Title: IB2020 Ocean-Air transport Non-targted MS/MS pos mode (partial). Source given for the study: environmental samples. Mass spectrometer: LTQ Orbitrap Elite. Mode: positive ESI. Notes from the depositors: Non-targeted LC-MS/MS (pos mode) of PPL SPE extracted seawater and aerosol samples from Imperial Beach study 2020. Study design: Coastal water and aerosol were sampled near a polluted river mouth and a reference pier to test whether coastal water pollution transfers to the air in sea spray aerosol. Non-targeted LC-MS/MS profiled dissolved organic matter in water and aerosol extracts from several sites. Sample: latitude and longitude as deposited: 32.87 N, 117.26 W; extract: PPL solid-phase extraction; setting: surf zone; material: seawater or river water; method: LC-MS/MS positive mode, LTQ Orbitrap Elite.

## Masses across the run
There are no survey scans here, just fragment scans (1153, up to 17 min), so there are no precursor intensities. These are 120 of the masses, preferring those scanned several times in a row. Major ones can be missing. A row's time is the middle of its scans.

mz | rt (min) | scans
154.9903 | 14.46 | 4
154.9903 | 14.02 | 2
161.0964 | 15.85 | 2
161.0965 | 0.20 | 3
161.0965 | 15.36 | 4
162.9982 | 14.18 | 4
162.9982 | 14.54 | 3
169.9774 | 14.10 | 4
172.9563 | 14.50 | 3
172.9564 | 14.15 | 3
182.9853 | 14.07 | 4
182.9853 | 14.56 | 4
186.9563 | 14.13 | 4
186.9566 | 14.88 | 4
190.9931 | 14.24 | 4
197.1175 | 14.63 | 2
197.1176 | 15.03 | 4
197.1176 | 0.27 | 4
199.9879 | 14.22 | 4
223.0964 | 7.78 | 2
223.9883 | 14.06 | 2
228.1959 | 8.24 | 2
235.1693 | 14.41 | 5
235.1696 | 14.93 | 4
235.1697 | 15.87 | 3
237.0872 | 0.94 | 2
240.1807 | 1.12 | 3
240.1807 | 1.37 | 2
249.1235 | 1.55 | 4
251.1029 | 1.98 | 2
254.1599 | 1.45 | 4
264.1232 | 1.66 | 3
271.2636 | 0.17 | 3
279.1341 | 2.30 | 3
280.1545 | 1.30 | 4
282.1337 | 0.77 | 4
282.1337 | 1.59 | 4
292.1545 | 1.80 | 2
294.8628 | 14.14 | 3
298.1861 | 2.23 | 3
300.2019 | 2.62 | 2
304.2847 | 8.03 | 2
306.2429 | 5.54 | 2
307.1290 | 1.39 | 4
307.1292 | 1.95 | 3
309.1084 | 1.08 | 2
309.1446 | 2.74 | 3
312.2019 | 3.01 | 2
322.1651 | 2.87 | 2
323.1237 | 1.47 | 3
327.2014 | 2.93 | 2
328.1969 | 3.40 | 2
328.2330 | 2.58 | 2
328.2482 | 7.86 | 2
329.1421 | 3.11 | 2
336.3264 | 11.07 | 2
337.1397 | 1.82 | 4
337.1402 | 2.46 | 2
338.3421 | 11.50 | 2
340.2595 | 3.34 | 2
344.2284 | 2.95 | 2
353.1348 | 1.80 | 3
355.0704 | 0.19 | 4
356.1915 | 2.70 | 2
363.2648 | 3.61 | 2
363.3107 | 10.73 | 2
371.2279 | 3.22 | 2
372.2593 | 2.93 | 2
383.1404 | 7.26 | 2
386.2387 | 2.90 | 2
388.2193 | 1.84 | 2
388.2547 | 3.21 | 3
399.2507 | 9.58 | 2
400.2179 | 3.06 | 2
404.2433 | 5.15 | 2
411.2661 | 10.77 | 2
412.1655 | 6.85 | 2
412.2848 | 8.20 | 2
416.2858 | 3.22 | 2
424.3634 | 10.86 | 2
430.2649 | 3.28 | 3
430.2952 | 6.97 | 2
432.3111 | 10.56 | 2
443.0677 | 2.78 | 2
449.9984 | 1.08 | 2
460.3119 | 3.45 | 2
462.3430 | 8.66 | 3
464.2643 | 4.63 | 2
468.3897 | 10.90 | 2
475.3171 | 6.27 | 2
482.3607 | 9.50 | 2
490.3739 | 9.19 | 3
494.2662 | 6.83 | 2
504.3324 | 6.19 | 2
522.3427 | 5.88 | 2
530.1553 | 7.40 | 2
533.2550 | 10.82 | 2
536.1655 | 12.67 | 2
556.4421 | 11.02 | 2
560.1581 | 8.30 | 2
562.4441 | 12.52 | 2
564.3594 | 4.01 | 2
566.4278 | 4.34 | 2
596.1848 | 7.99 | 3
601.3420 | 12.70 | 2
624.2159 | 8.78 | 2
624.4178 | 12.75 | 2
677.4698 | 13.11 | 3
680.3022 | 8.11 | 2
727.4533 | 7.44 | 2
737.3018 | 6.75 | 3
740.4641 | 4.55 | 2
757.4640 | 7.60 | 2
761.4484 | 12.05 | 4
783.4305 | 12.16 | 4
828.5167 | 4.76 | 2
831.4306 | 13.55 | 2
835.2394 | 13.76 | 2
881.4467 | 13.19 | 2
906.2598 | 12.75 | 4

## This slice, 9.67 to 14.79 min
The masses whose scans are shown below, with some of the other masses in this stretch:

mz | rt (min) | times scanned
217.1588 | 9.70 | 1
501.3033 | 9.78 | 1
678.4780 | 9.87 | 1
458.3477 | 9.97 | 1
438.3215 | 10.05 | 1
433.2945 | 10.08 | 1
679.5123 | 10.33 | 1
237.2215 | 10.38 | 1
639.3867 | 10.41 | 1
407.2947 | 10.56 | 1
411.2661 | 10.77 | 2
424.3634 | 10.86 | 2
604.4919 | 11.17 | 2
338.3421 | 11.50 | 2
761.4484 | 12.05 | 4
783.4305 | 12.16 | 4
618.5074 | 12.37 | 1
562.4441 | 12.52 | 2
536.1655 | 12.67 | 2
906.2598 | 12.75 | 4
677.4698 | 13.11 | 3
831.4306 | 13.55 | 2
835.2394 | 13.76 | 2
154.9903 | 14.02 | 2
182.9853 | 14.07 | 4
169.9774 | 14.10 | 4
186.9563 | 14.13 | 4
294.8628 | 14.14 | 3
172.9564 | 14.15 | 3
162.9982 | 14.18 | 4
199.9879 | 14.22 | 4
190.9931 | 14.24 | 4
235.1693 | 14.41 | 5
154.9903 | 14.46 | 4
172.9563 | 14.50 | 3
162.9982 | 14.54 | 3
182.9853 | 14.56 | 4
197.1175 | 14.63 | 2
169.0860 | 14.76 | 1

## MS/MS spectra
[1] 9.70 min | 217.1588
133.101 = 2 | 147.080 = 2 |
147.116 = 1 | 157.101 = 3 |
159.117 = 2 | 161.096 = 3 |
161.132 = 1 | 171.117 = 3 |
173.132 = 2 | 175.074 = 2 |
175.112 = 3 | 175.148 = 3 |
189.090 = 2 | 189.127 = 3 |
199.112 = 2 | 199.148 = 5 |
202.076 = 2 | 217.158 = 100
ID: The ion is C15H21O+. Estimated probability 1.00.
Annotated peaks:
- m/z 133.101 C10H13+
- m/z 147.080 C10H11O+
- m/z 147.116 C11H15+
- m/z 157.101 C12H13+
- m/z 159.117 C12H15+
- m/z 161.096 C11H13O+
- m/z 161.132 C12H17+
- m/z 171.117 C13H15+
- m/z 173.132 C13H17+
- m/z 175.112 C12H15O+
- m/z 175.148 C13H19+
- m/z 189.127 C13H17O+
- m/z 199.148 C15H19+
- m/z 217.158 C15H21O+ precursor

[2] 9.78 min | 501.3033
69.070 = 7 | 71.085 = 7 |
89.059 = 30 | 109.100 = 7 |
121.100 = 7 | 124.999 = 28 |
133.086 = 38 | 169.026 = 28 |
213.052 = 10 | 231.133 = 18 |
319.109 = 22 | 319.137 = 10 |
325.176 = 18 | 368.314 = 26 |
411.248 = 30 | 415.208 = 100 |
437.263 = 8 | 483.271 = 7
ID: Ion formula probably C22H41N6O7+. This spectrum alone may not be enough to confirm it. Estimated probability 0.68.
Annotated peaks:
- m/z 69.070 C5H9+
- m/z 71.085 C5H11+
- m/z 89.059 C4H9O2+
- m/z 109.100 C8H13+
- m/z 121.100 C9H13+
- m/z 133.086 C6H13O3+
- m/z 213.052 C9H5N6O+
- m/z 231.133 C10H19N2O4+
- m/z 319.137 C12H21N3O7+•
- m/z 325.176 C16H25N2O5+

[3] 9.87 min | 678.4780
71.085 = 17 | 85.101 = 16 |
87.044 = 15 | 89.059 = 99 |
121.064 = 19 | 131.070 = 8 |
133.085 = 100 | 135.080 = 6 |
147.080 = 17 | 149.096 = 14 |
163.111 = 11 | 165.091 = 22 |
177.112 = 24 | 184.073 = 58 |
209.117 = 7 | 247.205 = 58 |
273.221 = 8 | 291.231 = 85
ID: Formula only (level 4): C35H64O11, [M+NH4]+.
Annotated peaks:
- m/z 71.085 C5H11+
- m/z 85.101 C6H13+
- m/z 87.044 C4H7O2+
- m/z 89.059 C4H9O2+
- m/z 121.064 C8H9O+
- m/z 131.070 C6H11O3+
- m/z 133.085 C6H13O3+
- m/z 135.080 C9H11O+
- m/z 147.080 C10H11O+
- m/z 149.096 C10H13O+
- m/z 163.111 C11H15O+
- m/z 165.091 C10H13O2+
- m/z 177.112 C8H17O4+
- m/z 209.117 C12H17O3+
- m/z 247.205 C17H27O+
- m/z 273.221 C19H29O+
- m/z 291.231 C19H31O2+

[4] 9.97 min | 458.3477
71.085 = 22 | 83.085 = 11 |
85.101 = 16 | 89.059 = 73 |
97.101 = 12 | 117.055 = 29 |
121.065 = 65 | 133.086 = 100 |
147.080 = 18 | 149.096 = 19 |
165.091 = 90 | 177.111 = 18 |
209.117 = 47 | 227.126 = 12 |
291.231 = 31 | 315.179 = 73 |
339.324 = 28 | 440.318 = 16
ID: The ion is C25H48NO6+. Estimated probability 1.00.
Annotated peaks:
- m/z 71.085 C5H11+
- m/z 83.085 C6H11+
- m/z 85.101 C6H13+
- m/z 97.101 C7H13+
- m/z 117.055 C5H9O3+
- m/z 121.065 C8H9O+
- m/z 147.080 C10H11O+
- m/z 149.096 C10H13O+
- m/z 165.091 C10H13O2+
- m/z 209.117 C12H17O3+
- m/z 227.126 C12H19O4+
- m/z 315.179 C16H27O6+
- m/z 339.324 C22H43O2+

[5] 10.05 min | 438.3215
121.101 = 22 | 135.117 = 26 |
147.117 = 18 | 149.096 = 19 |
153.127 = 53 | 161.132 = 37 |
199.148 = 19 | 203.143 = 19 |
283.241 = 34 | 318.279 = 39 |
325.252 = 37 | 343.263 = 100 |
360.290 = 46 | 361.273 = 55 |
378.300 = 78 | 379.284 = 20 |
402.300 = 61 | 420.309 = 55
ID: The ion is C25H44NO5+. Estimated probability 0.99.
Annotated peaks:
- m/z 121.101 C9H13+
- m/z 135.117 C10H15+
- m/z 147.117 C11H15+
- m/z 149.096 C10H13O+
- m/z 153.127 C10H17O+
- m/z 161.132 C12H17+
- m/z 199.148 C15H19+
- m/z 203.143 C14H19O+
- m/z 325.252 C23H33O+
- m/z 343.263 C23H35O2+
- m/z 360.290 C23H38NO2+
- m/z 361.273 C23H37O3+
- m/z 378.300 C23H40NO3+
- m/z 379.284 C23H39O4+
- m/z 402.300 C25H40NO3+
- m/z 420.309 C25H42NO4+

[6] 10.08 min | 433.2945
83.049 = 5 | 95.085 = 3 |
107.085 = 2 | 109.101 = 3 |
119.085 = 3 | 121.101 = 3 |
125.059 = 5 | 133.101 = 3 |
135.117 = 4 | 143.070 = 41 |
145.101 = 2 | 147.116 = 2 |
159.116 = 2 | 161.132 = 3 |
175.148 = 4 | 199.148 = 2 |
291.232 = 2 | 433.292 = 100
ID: The ion is C26H41O5+. Estimated probability 1.00.
Annotated peaks:
- m/z 83.049 C5H7O+
- m/z 95.085 C7H11+
- m/z 107.085 C8H11+
- m/z 109.101 C8H13+
- m/z 119.085 C9H11+
- m/z 121.101 C9H13+
- m/z 125.059 C7H9O2+
- m/z 133.101 C10H13+
- m/z 135.117 C10H15+
- m/z 143.070 C7H11O3+
- m/z 145.101 C11H13+
- m/z 147.116 C11H15+
- m/z 159.116 C12H15+
- m/z 161.132 C12H17+
- m/z 175.148 C13H19+
- m/z 199.148 C15H19+
- m/z 433.292 C26H41O5+ precursor

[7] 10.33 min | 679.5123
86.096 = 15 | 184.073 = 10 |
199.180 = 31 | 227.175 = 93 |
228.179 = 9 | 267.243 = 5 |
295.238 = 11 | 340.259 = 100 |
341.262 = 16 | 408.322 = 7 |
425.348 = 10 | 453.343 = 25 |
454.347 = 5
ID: The ion is C36H67N6O6+. Estimated probability 0.99. Likely class: Carboxylic acids and derivatives.
Annotated peaks:
- m/z 86.096 C5H12N+
- m/z 199.180 C11H23N2O+
- m/z 227.175 C12H23N2O2+
- m/z 267.243 C16H31N2O+
- m/z 295.238 C17H31N2O2+
- m/z 340.259 C18H34N3O3+
- m/z 425.348 C23H45N4O3+
- m/z 453.343 C24H45N4O4+

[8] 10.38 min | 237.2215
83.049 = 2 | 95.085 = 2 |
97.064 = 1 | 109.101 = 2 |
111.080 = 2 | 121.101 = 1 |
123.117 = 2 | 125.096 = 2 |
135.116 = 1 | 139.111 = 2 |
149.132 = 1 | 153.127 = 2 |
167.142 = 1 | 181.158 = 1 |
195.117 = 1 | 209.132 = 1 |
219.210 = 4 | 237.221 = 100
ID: The ion is C16H29O+. Estimated probability 1.00.
Annotated peaks:
- m/z 83.049 C5H7O+
- m/z 95.085 C7H11+
- m/z 97.064 C6H9O+
- m/z 109.101 C8H13+
- m/z 111.080 C7H11O+
- m/z 121.101 C9H13+
- m/z 123.117 C9H15+
- m/z 125.096 C8H13O+
- m/z 135.116 C10H15+
- m/z 139.111 C9H15O+
- m/z 149.132 C11H17+
- m/z 153.127 C10H17O+
- m/z 167.142 C11H19O+
- m/z 181.158 C12H21O+
- m/z 219.210 C16H27+
- m/z 237.221 C16H29O+ precursor

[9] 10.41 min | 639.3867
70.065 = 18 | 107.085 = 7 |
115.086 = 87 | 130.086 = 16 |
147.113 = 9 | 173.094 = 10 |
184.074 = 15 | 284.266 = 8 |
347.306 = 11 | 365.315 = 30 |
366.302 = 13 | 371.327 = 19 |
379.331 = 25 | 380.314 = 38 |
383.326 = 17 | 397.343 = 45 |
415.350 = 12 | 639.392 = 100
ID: Low-mass fragments fit 115.086 C5H11N2O+, 107.085 C8H11+, 70.065 C4H8N+. Formula: undetermined. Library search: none.

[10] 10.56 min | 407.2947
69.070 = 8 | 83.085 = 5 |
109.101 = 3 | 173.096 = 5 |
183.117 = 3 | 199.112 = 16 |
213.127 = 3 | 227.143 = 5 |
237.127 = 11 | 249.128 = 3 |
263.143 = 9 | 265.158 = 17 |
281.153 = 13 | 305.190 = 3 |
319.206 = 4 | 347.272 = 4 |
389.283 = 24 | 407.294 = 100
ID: The ion is C28H39O2+. Estimated probability 0.97.
Annotated peaks:
- m/z 69.070 C5H9+
- m/z 83.085 C6H11+
- m/z 109.101 C8H13+
- m/z 173.096 C12H13O+
- m/z 183.117 C14H15+
- m/z 199.112 C14H15O+
- m/z 213.127 C15H17O+
- m/z 227.143 C16H19O+
- m/z 237.127 C17H17O+
- m/z 263.143 C19H19O+
- m/z 265.158 C19H21O+
- m/z 281.153 C19H21O2+
- m/z 347.272 C26H35+
- m/z 389.283 C28H37O+
- m/z 407.294 C28H39O2+ precursor

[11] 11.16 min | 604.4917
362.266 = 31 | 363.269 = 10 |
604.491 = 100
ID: C35H67NNaO5+; most likely C35H67NO5 as [M+Na]+. No structure assigned. This ion alone may not settle the call. Estimated probability 0.92.
Annotated peaks:
- m/z 362.266 C20H37NNaO3+
- m/z 604.491 C35H67NNaO5+ precursor

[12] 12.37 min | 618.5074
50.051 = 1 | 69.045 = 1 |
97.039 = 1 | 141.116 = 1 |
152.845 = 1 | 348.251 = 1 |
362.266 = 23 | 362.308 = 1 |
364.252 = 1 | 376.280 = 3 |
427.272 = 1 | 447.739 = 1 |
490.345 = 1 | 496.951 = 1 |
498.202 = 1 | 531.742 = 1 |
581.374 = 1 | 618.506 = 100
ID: C36H69NNaO5+; most likely C36H69NO5 as [M+Na]+. No structure assigned. Estimated probability 0.92. Likely class: Carboxylic acids and derivatives. This ion alone may not settle the call.
Annotated peaks:
- m/z 348.251 C19H35NNaO3+
- m/z 362.266 C20H37NNaO3+
- m/z 618.506 C36H69NNaO5+ precursor

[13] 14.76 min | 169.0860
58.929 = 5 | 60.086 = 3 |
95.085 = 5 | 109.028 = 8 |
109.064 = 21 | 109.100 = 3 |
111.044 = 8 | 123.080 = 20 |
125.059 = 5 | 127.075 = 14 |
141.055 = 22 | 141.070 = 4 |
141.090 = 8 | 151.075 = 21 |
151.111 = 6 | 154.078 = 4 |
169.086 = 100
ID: C9H13O3+; most likely C9H12O3 as [M+H]+. No structure assigned. Estimated probability 0.82.
Structure candidates for C9H12O3 [M+H]+, most likely first:
- 3-methyl-2-(3-oxobutyl)-2H-furan-5-one, CC(=O)CCC1OC(=O)C=C1C, p=0.11
- 3,5-dimethyl-5-(2-oxopropyl)furan-2-one, CC(=O)CC1(C)C=C(C)C(=O)O1, p=0.04
- 8-oxaspiro[4.5]decane-7,9-dione, O=C1CC2(CCCC2)CC(=O)O1, p=0.03
- not listed, p=0.82
Annotated peaks:
- m/z 95.085 C7H11+
- m/z 109.028 C6H5O2+
- m/z 109.064 C7H9O+
- m/z 111.044 C6H7O2+
- m/z 123.080 C8H11O+
- m/z 125.059 C7H9O2+
- m/z 127.075 C7H11O2+
- m/z 141.055 C7H9O3+
- m/z 141.090 C8H13O2+
- m/z 151.075 C9H11O2+
- m/z 169.086 C9H13O3+ precursor

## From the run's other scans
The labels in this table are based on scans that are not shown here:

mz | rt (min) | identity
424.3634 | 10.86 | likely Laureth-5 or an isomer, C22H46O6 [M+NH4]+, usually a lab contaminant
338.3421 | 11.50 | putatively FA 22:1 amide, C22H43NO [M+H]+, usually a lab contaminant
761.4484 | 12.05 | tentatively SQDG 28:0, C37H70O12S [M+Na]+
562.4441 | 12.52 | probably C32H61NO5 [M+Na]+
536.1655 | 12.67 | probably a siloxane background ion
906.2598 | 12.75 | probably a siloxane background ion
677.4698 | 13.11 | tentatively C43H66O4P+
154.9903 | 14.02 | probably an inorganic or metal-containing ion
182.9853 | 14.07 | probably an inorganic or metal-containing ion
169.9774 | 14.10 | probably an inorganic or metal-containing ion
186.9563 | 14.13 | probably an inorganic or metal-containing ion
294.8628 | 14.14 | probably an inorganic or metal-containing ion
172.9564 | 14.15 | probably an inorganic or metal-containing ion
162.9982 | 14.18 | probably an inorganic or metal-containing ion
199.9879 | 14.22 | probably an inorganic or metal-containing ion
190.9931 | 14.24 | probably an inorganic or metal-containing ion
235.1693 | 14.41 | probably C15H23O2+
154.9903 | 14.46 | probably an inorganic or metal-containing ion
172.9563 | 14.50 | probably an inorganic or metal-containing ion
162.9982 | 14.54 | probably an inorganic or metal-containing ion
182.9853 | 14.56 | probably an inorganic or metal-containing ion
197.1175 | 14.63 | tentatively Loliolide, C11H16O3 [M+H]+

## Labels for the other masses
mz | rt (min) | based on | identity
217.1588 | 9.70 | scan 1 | C15H21O+
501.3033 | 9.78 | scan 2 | tentatively C22H41N6O7+
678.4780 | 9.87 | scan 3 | probably C35H64O11 [M+NH4]+
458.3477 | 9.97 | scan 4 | C25H48NO6+
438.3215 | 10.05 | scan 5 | C25H44NO5+
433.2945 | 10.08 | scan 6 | C26H41O5+
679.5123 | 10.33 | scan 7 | C36H67N6O6+
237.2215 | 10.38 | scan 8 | C16H29O+
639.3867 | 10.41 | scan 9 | unknown
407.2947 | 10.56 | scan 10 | C28H39O2+
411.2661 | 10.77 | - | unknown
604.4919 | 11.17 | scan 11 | probably C35H67NO5 [M+Na]+
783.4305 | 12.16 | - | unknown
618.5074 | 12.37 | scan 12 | probably C36H69NO5 [M+Na]+
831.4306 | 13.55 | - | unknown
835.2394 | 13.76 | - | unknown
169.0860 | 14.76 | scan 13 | probably C9H12O3 [M+H]+